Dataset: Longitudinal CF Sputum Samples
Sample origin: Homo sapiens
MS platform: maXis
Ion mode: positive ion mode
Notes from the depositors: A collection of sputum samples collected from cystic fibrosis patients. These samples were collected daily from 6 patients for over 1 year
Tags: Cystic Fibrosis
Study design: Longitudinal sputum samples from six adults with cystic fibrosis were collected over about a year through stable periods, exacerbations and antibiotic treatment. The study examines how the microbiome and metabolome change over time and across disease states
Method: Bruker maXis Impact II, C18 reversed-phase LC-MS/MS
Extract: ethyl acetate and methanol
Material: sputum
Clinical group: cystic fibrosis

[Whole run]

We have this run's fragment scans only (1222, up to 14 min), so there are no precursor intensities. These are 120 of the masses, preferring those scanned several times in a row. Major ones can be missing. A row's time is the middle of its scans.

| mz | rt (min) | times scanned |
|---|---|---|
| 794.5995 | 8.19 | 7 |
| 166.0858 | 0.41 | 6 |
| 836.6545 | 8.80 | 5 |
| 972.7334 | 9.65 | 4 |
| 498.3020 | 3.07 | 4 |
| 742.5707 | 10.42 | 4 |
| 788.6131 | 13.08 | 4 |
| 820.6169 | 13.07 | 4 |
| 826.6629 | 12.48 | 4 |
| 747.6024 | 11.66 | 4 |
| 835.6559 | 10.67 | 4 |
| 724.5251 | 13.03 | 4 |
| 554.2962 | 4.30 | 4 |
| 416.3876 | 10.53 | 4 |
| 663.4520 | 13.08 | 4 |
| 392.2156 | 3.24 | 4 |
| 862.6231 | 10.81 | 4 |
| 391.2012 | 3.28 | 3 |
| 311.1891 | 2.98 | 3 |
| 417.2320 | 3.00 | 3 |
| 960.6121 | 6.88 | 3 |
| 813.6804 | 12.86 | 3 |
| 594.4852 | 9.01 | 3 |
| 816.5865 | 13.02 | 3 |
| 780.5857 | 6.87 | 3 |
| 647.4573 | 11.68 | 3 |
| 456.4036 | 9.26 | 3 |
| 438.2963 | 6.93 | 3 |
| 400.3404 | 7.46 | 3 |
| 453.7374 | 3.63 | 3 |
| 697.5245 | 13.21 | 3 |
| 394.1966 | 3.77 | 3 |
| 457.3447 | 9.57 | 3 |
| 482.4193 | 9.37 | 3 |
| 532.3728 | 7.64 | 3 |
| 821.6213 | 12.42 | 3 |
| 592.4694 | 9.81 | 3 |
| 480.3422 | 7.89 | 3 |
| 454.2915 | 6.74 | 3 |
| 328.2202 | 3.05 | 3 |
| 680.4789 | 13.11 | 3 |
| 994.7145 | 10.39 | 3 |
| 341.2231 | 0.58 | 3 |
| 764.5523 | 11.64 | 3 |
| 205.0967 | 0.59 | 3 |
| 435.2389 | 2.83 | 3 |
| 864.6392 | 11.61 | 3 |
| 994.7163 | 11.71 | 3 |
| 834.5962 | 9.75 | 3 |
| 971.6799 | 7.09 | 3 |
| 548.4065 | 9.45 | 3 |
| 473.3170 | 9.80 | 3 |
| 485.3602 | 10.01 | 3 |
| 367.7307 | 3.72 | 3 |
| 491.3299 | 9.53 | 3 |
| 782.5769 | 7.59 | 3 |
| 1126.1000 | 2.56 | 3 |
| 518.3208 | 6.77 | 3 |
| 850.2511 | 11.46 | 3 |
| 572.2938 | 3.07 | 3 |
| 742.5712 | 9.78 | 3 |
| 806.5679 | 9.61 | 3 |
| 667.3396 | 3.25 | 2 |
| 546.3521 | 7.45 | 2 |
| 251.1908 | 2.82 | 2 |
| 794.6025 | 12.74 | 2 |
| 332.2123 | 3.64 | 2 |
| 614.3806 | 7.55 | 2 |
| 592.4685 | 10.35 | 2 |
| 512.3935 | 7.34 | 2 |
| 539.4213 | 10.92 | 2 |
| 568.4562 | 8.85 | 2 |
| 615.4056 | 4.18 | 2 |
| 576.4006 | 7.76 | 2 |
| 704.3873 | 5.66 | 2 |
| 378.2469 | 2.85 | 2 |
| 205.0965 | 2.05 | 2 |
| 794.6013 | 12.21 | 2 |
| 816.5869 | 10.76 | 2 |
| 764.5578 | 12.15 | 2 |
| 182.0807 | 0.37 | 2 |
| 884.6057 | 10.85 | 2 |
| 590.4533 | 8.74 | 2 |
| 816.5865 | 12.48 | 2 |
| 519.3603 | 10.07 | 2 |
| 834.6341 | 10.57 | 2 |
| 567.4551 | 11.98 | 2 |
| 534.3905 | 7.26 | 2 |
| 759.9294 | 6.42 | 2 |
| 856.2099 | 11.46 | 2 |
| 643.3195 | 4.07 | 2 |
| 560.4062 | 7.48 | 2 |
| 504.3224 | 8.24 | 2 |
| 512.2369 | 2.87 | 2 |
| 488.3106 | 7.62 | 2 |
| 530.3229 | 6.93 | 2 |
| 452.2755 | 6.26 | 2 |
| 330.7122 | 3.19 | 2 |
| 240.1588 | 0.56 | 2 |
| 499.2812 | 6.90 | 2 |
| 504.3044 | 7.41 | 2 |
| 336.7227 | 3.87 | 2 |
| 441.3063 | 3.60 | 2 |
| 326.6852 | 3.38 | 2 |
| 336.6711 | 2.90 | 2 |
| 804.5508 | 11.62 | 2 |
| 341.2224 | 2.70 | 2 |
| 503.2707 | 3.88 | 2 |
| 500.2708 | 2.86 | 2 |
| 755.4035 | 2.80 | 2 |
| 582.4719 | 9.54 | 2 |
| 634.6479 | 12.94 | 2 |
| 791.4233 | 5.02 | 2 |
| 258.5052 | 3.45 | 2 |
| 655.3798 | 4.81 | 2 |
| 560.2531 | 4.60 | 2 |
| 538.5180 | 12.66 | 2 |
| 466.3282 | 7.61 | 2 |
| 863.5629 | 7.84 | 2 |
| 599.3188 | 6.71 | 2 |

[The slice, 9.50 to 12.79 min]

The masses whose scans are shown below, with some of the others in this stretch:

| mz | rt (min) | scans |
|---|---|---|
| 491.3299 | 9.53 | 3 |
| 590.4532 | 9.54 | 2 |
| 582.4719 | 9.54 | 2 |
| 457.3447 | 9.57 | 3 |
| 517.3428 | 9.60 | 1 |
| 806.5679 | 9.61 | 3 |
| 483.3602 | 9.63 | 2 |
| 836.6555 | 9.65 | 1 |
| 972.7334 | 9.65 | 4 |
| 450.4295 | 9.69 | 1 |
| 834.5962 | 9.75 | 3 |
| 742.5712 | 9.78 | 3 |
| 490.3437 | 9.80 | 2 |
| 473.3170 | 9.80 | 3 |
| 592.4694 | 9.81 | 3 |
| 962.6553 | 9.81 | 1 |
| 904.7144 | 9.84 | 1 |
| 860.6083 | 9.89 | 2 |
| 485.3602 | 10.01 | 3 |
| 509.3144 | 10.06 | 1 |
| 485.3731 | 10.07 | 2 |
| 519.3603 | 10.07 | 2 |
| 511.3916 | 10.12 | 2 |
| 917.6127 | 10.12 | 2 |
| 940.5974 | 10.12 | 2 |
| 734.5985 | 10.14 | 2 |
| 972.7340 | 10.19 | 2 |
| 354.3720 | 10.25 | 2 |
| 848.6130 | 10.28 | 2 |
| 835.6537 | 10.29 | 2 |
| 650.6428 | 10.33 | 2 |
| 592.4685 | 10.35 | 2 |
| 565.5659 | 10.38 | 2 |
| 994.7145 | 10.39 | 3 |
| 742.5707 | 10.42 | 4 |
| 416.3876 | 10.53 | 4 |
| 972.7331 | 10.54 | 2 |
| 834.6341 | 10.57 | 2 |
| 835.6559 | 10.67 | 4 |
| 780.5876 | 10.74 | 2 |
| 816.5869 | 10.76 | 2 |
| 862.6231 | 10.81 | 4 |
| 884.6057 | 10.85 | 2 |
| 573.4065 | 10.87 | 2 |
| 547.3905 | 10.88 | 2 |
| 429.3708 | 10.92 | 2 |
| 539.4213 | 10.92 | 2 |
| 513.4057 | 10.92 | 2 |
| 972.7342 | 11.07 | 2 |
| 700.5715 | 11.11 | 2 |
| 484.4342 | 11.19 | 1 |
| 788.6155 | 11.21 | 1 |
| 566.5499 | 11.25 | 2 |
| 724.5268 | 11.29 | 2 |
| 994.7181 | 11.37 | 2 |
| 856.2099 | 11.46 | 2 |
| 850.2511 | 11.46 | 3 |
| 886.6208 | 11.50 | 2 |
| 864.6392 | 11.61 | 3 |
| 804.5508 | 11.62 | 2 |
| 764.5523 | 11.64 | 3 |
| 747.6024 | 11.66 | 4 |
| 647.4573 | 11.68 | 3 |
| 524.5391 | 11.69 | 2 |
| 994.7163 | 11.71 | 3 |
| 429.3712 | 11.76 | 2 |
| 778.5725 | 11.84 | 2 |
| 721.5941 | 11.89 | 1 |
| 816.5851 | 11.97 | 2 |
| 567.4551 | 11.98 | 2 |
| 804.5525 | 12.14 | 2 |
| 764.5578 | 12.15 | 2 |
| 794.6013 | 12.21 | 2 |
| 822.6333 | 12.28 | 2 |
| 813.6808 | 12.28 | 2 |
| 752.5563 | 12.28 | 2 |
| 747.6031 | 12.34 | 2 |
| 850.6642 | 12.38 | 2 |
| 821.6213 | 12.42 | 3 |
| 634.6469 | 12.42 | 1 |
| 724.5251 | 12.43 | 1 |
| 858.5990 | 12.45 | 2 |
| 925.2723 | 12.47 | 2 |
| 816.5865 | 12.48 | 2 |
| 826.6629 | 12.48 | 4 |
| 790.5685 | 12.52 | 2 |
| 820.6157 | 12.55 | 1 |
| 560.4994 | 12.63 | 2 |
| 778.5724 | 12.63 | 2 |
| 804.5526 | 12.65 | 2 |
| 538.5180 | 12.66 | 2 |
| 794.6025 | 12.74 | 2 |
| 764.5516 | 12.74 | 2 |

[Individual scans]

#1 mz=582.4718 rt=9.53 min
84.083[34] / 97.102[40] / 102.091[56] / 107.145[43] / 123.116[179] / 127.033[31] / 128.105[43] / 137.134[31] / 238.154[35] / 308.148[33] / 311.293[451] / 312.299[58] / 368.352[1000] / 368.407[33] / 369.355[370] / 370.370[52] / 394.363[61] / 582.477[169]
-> Best ion formula, uncertain: C34H64NO6+. This scan alone may not settle the call.
Peaks: 102.091 = C5H12NO+ | 123.116 = C9H15+ | 311.293 = C20H39O2+ | 368.352 = C23H46NO2+ | 582.477 = C34H64NO6+ (precursor)

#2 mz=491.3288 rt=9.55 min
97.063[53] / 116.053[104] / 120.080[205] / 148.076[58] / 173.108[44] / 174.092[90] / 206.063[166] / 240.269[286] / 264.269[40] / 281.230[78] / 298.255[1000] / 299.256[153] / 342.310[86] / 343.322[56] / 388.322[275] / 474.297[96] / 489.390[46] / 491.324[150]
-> Ion C28H47N2O3S+, likely [M+H]+ of C28H46N2O3S; structure open. Class: Carboxylic acids and derivatives.
Peaks: 116.053 = C5H10NS+ | 120.080 = C8H10N+ | 148.076 = C9H10NO+ | 206.063 = C11H12NOS+ | 298.255 = C18H36NS+ | 491.324 = C28H47N2O3S+ (precursor)
Ranked candidates for C28H46N2O3S [M+H]+: CCCCCCCCCCCCCCCC1NC(C(=O)NC(Cc2ccccc2)C(=O)O)CS1 (in silico), p=19% | something else, p=81%

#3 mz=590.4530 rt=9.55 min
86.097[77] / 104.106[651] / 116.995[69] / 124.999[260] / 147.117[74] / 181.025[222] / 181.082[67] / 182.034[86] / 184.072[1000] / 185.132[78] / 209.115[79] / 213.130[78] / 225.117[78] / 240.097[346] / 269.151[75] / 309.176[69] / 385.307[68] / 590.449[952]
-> Fragments with one fitting formula: 147.117 C11H15+, 86.097 C5H12N+.

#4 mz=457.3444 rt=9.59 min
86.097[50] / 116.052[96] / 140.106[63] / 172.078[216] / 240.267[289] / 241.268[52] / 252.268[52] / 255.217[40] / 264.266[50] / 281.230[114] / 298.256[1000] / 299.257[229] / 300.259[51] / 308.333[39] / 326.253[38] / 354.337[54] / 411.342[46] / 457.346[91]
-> Ion C25H49N2O3S+, likely [M+H]+ of C25H48N2O3S; structure open. Class: Carboxylic acids and derivatives.
Peaks: 86.097 = C5H12N+ | 116.052 = C5H10NS+ | 140.106 = C8H14NO+ | 172.078 = C8H14NOS+ | 240.267 = C16H34N+ | 252.268 = C17H34N+ | 281.230 = C18H33S+ | 298.256 = C18H36NS+ | 354.337 = C22H44NO2+ | 457.346 = C25H49N2O3S+ (precursor)

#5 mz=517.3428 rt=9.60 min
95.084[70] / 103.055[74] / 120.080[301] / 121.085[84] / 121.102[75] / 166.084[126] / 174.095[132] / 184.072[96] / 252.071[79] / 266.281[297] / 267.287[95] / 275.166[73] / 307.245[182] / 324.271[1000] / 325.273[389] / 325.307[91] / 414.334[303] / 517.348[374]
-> Ion C30H49N2O3S+, likely [M+H]+ of C30H48N2O3S; structure open. Class: Carboxylic acids and derivatives.
Peaks: 103.055 = C8H7+ | 120.080 = C8H10N+ | 121.102 = C9H13+ | 307.245 = C20H35S+ | 324.271 = C20H38NS+ | 414.334 = C27H44NO2+ | 517.348 = C30H49N2O3S+ (precursor)
Ranked candidates for C30H48N2O3S [M+H]+: CCCCCC=CCC=CCCCCCCCCNC(CS)C(=O)NC(Cc1ccccc1)C(=O)O (in silico), p=16% | O=C(O)C(Cc1ccccc1)NC(=O)C1CSC2(CCCCCCCCCCCCCCCCC2)N1 (in silico), p=5% | something else, p=79%

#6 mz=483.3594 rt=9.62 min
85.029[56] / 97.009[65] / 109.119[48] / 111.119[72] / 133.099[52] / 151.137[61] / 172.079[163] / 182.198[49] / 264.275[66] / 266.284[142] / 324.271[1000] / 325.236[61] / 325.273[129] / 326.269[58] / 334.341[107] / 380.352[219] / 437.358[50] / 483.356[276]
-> Ion C27H51N2O3S+, likely [M+H]+ of C27H50N2O3S; structure open. Class: Carboxylic acids and derivatives. This scan alone may not settle the call.
Peaks: 85.029 = C4H5O2+ | 172.079 = C8H14NOS+ | 266.284 = C18H36N+ | 324.271 = C20H38NS+ | 326.269 = C19H36NO3+ | 380.352 = C24H46NO2+ | 483.356 = C27H51N2O3S+ (precursor)

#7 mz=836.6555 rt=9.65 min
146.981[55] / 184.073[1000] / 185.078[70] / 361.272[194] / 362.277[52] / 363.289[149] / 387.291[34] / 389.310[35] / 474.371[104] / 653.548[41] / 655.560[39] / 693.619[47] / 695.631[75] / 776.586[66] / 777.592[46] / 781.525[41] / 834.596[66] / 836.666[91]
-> Best ion formula, uncertain: C45H92N2O9P+. The selected precursor is its M+1 isotope peak.

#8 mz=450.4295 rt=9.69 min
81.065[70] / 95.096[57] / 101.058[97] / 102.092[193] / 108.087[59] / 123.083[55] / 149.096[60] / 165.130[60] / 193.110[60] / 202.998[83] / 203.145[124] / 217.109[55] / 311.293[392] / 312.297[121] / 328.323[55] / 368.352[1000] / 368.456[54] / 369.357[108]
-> Best ion formula, uncertain: C29H56NO2+.
Peaks: 102.092 = C5H12NO+ | 149.096 = C10H13O+ | 311.293 = C20H39O2+ | 368.352 = C23H46NO2+

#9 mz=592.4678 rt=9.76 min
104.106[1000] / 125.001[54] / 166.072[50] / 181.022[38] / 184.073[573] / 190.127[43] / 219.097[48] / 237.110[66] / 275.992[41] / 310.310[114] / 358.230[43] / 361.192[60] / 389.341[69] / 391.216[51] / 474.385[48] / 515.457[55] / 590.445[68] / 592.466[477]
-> Composition C32H67NO6P+; not identified further.

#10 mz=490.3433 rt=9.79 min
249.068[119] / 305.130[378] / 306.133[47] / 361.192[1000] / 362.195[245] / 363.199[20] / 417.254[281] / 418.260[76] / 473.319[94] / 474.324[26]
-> Best ion formula, uncertain: C29H49NO3P+.
Peaks: 249.068 = C13H14O3P+ | 305.130 = C17H22O3P+ | 361.192 = C21H30O3P+ | 417.254 = C25H38O3P+
Ranked candidates for C29H45O3P [M+NH4]+: CC(C)(C)c1ccc(OP(C)(=O)Oc2ccc(C(C)(C)C)cc2C(C)(C)C)c(C(C)(C)C)c1, p=24% | bis(2,4-ditert-butylphenyl) methyl phosphite, COP(Oc1ccc(C(C)(C)C)cc1C(C)(C)C)Oc1ccc(C(C)(C)C)cc1C(C)(C)C, p=7% | something else, p=69%

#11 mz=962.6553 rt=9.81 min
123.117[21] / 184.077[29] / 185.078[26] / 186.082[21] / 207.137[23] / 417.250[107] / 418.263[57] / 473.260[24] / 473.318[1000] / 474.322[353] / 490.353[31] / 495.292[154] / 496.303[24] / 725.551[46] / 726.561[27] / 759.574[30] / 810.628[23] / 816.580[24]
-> Ion C58H94NO6P2+, likely [2M+NH4]+ of C29H45O3P; structure open. Another ion of the same compound would help confirm this.
Peaks: 418.263 = C21H42NO3P2+ | 473.318 = C36H41+

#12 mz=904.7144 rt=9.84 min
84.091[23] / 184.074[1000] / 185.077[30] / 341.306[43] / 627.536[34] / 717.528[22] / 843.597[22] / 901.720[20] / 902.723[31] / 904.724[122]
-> Likely the lipid PC O-46:6 (C54H98NO7P, [M+H]+). This scan alone may not settle the call.
Peaks: 184.074 = C5H15NO4P+ | 904.724 = C54H99NO7P+ (precursor)

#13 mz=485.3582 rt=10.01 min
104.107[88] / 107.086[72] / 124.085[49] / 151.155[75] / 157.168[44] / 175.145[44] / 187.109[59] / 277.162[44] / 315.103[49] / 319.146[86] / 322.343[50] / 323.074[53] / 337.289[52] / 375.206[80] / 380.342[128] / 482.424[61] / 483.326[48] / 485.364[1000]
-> Unknown.

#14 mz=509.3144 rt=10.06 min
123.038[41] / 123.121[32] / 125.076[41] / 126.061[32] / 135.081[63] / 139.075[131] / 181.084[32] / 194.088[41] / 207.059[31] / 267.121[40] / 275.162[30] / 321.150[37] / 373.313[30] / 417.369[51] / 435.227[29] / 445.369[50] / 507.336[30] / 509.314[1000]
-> Best ion formula, uncertain: C30H47NaO3P+. Another ion of the same compound would help confirm this.

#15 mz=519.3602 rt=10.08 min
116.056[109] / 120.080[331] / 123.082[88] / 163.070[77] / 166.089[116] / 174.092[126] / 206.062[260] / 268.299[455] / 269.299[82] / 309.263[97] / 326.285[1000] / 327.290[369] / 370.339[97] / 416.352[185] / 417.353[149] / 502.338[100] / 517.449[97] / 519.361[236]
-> Ion C30H51N2O3S+, likely [M+H]+ of C30H50N2O3S; structure open. Class: Carboxylic acids and derivatives.
Peaks: 120.080 = C8H10N+ | 166.089 = C6H16NO2S+ | 174.092 = C11H12NO+ | 268.299 = C18H38N+ | 416.352 = C27H46NO2+ | 417.353 = C28H49S+ | 519.361 = C30H51N2O3S+ (precursor)
Ranked candidates for C30H50N2O3S [M+H]+: CCCCCCCCC=CCCCCCCCCNC(CS)C(=O)NC(Cc1ccccc1)C(=O)O (in silico), p=13% | CCCCCCCCCCCCCCCCCC1NC(C(=O)NC(Cc2ccccc2)C(=O)O)CS1 (in silico), p=7% | something else, p=80%

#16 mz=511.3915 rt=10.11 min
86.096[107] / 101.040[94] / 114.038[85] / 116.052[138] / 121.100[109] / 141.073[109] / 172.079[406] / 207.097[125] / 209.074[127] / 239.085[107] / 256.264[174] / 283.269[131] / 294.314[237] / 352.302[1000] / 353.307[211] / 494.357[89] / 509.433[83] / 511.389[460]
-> Ranked ion formulas (unconfirmed): C29H55N2O3S+, score 0.55. If right, neutral C29H54N2O3S, [M+H]+. Assuming C29H55N2O3S+: peaks explained: 352.302 C22H42NS+, 294.314 C20H40N+, 209.074 C10H13N2OS+, 172.079 C8H14NOS+, 141.073 C8H13S+, 121.100 C9H13+, 116.052 C5H10NS+, 86.096 C5H12N+.

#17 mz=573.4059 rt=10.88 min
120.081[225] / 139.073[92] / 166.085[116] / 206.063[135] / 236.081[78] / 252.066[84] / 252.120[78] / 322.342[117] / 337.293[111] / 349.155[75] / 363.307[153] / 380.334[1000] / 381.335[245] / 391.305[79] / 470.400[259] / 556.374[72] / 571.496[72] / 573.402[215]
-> Fragments with one fitting formula: 120.081 C8H10N+.

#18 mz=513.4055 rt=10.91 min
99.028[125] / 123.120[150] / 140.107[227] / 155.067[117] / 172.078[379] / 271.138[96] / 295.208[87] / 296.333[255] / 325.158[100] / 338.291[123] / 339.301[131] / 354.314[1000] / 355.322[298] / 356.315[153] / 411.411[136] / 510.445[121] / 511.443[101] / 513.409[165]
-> Fragments with one fitting formula: 140.107 C8H14NO+.

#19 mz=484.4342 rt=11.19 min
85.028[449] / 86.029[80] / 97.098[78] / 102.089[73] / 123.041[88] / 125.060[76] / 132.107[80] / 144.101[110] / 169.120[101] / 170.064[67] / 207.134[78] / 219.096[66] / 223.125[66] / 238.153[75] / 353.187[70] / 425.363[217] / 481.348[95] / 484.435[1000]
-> CAR 22:0, C29H57NO4, [M+H]+; acylcarnitine by its class-specific fragments. The spectrum gives chain length, not branching or attachment site.
Peaks: 85.028 = C4H5O2+ | 125.060 = C7H9O2+ | 144.101 = C7H14NO2+ | 425.363 = C26H49O4+ | 484.435 = C29H58NO4+ (precursor)

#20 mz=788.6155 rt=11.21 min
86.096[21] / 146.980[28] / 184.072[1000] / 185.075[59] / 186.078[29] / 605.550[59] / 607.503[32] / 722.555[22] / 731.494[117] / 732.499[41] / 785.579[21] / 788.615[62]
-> Ion C44H87NO8P+, likely [M+H]+ of C44H86NO8P; structure open. Class: Glycerophospholipids.
Peaks: 184.072 = C5H15NO4P+ | 605.550 = C39H73O4+ | 788.615 = C44H87NO8P+ (precursor)

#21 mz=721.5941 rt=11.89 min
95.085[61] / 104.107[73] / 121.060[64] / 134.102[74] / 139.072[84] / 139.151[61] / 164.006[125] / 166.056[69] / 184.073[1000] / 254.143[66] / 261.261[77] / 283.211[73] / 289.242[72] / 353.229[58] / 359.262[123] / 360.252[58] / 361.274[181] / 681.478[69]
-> Tentatively the lipid PC O-32:0 (C40H82NO7P, [M+H]+). The selected precursor is its M+1 isotope peak.

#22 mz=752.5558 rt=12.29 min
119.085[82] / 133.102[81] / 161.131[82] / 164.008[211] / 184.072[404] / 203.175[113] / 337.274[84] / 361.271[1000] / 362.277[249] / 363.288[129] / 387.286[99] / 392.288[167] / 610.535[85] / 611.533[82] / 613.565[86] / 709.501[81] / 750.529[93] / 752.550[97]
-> Composition C43H79NO7P+; not identified further. This scan alone may not settle the call.

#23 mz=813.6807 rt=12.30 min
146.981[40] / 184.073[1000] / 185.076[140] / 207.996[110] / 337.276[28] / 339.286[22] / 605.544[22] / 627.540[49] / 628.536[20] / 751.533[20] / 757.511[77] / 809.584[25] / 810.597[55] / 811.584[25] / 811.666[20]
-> Ion C47H94N2O6P+, likely [M+H]+ of C47H93N2O6P; structure open. Class: Sphingolipids.
Peaks: 184.073 = C5H15NO4P+

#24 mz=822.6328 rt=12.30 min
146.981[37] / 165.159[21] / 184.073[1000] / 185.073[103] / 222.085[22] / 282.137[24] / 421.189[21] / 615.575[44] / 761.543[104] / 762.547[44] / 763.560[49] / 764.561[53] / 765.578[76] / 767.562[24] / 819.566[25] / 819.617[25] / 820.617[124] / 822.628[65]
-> Likely the lipid PC O-40:5 (C48H88NO7P, [M+H]+). This scan alone may not settle the call.
Peaks: 184.073 = C5H15NO4P+ | 763.560 = C45H80O7P+ | 765.578 = C45H82O7P+ | 822.628 = C48H89NO7P+ (precursor)

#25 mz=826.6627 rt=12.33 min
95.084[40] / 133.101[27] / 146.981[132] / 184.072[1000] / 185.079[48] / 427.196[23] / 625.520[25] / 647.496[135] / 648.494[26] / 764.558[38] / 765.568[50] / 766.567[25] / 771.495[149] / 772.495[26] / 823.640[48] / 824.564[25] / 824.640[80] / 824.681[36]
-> Ion C48H93NO7P+, likely [M+H]+ of C48H92NO7P; structure open. Class: Glycerophospholipids. This scan alone may not settle the call.
Peaks: 184.072 = C5H15NO4P+

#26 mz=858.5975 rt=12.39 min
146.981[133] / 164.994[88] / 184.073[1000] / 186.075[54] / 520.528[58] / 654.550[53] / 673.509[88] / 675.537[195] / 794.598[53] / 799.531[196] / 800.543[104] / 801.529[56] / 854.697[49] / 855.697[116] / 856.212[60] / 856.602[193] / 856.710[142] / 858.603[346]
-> Ion C50H85NO8P+, likely [M+H]+ of C50H84NO8P; structure open. Class: Glycerophospholipids.
Peaks: 164.994 = C4H6O5P+ | 184.073 = C5H15NO4P+ | 675.537 = C48H69NO+• | 858.603 = C50H85NO8P+ (precursor)

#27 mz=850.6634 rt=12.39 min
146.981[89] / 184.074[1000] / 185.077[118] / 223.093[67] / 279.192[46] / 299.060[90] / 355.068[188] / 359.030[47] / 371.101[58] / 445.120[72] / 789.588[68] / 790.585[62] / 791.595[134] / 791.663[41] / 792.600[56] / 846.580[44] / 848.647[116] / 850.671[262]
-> Ion C50H93NO7P+, likely [M+H]+ of C50H92NO7P; structure open. Class: Glycerophospholipids. This scan alone may not settle the call.
Peaks: 184.074 = C5H15NO4P+ | 791.595 = C47H84O7P+ | 850.671 = C50H93NO7P+ (precursor)

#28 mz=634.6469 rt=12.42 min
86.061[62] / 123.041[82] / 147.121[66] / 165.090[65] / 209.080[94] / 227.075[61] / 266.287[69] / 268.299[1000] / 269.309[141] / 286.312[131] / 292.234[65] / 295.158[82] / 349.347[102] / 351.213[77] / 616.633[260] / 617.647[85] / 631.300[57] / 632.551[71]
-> Composition C42H84NO2+; not identified further.
Peaks: 86.061 = C4H8NO+ | 268.299 = C18H38N+

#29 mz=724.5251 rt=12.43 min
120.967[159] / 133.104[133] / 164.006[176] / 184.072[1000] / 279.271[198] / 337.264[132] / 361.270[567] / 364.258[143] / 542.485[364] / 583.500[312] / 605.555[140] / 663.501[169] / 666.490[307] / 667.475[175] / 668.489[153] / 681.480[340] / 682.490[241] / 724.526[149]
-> Composition C41H75NO7P+; not identified further. This scan alone may not settle the call.

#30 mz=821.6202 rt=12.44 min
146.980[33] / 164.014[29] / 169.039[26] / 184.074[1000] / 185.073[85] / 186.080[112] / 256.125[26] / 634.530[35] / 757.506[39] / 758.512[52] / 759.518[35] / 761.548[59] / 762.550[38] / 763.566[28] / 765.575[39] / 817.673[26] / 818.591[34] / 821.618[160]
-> Best ion formula, uncertain: C48H87NO7P+. The selected precursor is its M+1 isotope peak.

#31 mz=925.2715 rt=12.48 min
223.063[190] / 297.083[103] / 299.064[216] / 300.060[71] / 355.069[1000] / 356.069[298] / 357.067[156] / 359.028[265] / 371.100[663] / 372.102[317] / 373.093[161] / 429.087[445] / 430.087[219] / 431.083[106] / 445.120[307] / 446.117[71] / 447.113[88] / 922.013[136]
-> Likely siloxane background ion.

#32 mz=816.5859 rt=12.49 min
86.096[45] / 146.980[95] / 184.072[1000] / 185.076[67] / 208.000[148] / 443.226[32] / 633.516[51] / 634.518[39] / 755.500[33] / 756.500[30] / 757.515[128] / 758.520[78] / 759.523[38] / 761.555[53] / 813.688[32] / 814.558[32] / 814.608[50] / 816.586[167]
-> Best ion formula, uncertain: C46H84NNaO7P+. Class: Glycerophospholipids.
Peaks: 86.096 = C5H12N+ | 816.586 = C46H84NNaO7P+ (precursor)

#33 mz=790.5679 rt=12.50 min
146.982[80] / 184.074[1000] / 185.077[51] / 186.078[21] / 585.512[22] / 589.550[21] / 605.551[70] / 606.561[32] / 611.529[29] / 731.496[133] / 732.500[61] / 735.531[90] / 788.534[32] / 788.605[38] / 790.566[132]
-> Best ion formula, uncertain: C44H82NNaO7P+. Class: Glycerophospholipids.
Peaks: 146.982 = C2H5NaO4P+ | 605.551 = C39H73O4+ | 731.496 = C41H73NaO7P+ | 735.531 = C43H76O7P+ | 790.566 = C44H82NNaO7P+ (precursor)

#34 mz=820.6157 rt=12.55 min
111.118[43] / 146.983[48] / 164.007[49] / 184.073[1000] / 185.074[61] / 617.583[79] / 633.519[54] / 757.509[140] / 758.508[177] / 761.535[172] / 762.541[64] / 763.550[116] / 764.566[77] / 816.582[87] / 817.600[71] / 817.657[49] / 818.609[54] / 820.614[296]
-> Tentatively the lipid PC O-40:6 (C48H86NO7P, [M+H]+). This scan alone may not settle the call.
Peaks: 146.983 = C4H4O4P+ | 184.073 = C5H15NO4P+ | 617.583 = C41H77O3+ | 633.519 = C36H74O6P+ | 762.541 = C44H77NO7P+ | 763.550 = C44H78NO7P+• | 820.614 = C48H87NO7P+ (precursor)

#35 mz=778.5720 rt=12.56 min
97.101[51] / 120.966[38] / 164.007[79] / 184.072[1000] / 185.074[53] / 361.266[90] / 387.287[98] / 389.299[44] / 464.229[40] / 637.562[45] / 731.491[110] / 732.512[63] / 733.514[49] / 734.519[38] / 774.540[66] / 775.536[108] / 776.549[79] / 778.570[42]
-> Best ion formula, uncertain: C45H81NO7P+. Class: Glycerophospholipids.
Peaks: 97.101 = C7H13+ | 184.072 = C5H15NO4P+ | 387.287 = C25H39O3+ | 733.514 = C43H74O7P+ | 778.570 = C45H81NO7P+ (precursor)

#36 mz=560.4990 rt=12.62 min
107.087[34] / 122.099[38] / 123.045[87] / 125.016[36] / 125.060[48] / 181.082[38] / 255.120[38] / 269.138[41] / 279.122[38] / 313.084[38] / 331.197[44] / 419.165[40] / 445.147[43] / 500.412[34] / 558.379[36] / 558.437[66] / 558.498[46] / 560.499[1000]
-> Composition C34H67NNaO3+; not identified further. Another ion of the same compound would help confirm this.

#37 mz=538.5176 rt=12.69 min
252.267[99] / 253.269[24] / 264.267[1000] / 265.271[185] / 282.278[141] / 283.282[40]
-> Level 3: Cer 18:1;O2/16:0 | C34H67NO3 | [M+H]+.
Peaks: 252.267 = C17H34N+ | 264.267 = C18H34N+ | 282.278 = C18H36NO+

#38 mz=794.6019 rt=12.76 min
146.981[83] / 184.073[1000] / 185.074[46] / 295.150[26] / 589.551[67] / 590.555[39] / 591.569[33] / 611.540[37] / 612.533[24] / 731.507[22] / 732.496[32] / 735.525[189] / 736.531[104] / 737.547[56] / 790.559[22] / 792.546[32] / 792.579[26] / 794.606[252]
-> Ion C46H85NO7P+, likely [M+H]+ of C46H84NO7P; structure open. Class: Glycerophospholipids. This scan alone may not settle the call.
Peaks: 184.073 = C5H15NO4P+ | 737.547 = C43H78O7P+ | 794.606 = C46H85NO7P+ (precursor)

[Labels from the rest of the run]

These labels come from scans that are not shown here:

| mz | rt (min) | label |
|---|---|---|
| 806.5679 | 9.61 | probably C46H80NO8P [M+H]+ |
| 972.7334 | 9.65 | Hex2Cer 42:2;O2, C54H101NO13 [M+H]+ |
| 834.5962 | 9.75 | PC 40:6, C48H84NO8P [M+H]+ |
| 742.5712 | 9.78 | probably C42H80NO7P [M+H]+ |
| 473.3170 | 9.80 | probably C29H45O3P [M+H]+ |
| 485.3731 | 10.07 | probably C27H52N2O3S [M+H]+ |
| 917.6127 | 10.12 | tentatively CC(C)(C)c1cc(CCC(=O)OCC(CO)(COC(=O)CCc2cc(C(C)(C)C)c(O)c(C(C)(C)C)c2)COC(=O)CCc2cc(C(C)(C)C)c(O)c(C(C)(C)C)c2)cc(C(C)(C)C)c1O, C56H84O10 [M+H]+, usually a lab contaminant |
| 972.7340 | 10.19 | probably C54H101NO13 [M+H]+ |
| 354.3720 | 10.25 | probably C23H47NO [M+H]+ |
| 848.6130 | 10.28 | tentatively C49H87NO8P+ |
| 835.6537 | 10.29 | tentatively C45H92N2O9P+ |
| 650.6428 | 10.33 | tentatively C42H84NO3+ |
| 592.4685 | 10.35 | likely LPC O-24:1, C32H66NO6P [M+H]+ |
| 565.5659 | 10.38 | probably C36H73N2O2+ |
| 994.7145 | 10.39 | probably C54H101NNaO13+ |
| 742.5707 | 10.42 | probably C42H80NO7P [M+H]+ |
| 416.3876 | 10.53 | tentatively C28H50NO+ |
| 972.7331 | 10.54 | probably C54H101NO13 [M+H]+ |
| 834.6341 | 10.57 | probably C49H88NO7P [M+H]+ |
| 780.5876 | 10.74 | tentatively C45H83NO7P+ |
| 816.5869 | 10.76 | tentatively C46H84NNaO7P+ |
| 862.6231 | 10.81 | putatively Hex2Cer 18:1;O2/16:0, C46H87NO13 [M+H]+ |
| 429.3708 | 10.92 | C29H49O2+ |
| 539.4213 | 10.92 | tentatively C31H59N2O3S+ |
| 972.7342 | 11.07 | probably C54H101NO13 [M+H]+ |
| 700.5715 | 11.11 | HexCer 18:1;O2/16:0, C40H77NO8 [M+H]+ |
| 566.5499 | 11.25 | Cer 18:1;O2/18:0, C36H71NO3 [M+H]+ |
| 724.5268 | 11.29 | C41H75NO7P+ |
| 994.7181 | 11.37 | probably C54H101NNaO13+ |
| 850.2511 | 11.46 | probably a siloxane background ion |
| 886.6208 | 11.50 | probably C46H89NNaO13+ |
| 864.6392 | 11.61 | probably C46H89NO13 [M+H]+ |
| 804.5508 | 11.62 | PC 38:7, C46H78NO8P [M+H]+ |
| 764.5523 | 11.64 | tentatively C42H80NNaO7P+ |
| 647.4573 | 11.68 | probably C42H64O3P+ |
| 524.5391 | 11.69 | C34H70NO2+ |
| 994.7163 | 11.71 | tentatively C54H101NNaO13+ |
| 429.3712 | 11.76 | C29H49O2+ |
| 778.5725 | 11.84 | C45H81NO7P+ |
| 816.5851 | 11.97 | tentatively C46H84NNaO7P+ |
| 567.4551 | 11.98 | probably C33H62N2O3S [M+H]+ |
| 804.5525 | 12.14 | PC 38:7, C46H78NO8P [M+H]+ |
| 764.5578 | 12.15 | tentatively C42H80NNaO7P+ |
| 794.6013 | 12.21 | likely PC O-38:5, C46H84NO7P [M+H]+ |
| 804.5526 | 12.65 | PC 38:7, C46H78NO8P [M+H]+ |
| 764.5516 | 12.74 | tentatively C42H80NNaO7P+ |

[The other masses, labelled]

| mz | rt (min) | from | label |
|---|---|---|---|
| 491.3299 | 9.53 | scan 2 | probably C28H46N2O3S [M+H]+ |
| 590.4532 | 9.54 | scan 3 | not assigned |
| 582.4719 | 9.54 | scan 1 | tentatively C34H64NO6+ |
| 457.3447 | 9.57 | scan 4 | probably C25H48N2O3S [M+H]+ |
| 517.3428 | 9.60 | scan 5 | probably C30H48N2O3S [M+H]+ |
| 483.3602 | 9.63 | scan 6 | probably C27H50N2O3S [M+H]+ |
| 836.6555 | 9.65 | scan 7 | perhaps an isotope peak of C45H92N2O9P+ |
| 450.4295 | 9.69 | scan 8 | tentatively C29H56NO2+ |
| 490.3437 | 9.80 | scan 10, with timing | probably [M+NH4]+ of the molecule that gives 473.3170 (C29H45O3P) |
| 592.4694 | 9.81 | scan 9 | probably C32H67NO6P+ |
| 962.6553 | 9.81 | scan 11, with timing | probably [2M+NH4]+ of the molecule that gives 473.3170 (C29H45O3P) |
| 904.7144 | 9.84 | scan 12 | likely PC O-46:6, C54H98NO7P [M+H]+ |
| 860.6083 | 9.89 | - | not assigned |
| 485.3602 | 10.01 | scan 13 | not assigned |
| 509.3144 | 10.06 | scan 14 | tentatively C30H47NaO3P+ |
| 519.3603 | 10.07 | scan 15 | probably C30H50N2O3S [M+H]+ |
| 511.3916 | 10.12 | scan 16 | not assigned |
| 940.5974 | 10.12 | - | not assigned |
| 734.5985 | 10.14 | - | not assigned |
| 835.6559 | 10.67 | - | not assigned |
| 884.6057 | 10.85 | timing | probably [M+Na]+ of the molecule that gives 862.6231 (putatively Hex2Cer 18:1;O2/16:0) |
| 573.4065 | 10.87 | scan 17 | not assigned |
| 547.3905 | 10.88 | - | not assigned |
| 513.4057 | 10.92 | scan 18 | not assigned |
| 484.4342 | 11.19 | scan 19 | CAR 22:0, C29H57NO4 [M+H]+ |
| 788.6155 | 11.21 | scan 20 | probably C44H86NO8P [M+H]+ |
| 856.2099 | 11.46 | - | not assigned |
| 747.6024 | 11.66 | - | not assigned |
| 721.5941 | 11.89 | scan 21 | perhaps an isotope peak of C40H83NO7P+ |
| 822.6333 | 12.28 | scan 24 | likely PC O-40:5, C48H88NO7P [M+H]+ |
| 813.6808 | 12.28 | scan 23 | probably C47H93N2O6P [M+H]+ |
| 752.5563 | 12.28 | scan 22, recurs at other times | probably C43H79NO7P+ (perhaps background, or a peak's tail) |
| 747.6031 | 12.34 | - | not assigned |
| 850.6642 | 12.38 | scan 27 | probably C50H92NO7P [M+H]+ |
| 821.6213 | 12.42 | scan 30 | perhaps an isotope peak of C48H87NO7P+ |
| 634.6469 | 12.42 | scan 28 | C42H84NO2+ |
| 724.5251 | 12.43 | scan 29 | probably C41H75NO7P+ |
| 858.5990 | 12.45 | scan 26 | probably C50H84NO8P [M+H]+ |
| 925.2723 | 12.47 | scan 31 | probably a siloxane background ion |
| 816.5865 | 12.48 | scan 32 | tentatively C46H84NNaO7P+ |
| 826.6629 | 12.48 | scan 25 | probably C48H92NO7P [M+H]+ |
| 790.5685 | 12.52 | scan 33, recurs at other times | tentatively C44H82NNaO7P+ (perhaps background, or a peak's tail) |
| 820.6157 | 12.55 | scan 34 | tentatively PC O-40:6, C48H86NO7P [M+H]+ |
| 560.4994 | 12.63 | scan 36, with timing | probably [M+Na]+ of the molecule that gives 538.5180 (Cer 18:1;O2/16:0) |
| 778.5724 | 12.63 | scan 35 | tentatively C45H81NO7P+ |
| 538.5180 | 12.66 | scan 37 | Cer 18:1;O2/16:0, C34H67NO3 [M+H]+ |
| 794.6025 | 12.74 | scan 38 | probably C46H84NO7P [M+H]+ |

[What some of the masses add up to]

- At 9.80 min, 3 masses probably come from one molecule, C29H45O3P: 473.3170 [M+H]+, 490.3437 [M+NH4]+ and 962.6553 [2M+NH4]+.
- At 10.81 min, 2 masses probably come from one molecule, putatively Hex2Cer 18:1;O2/16:0 (C46H87NO13): 862.6231 [M+H]+ and 884.6057 [M+Na]+.
- At 12.66 min, 2 masses probably come from one molecule, Cer 18:1;O2/16:0 (C34H67NO3): 538.5180 [M+H]+ and 560.4994 [M+Na]+.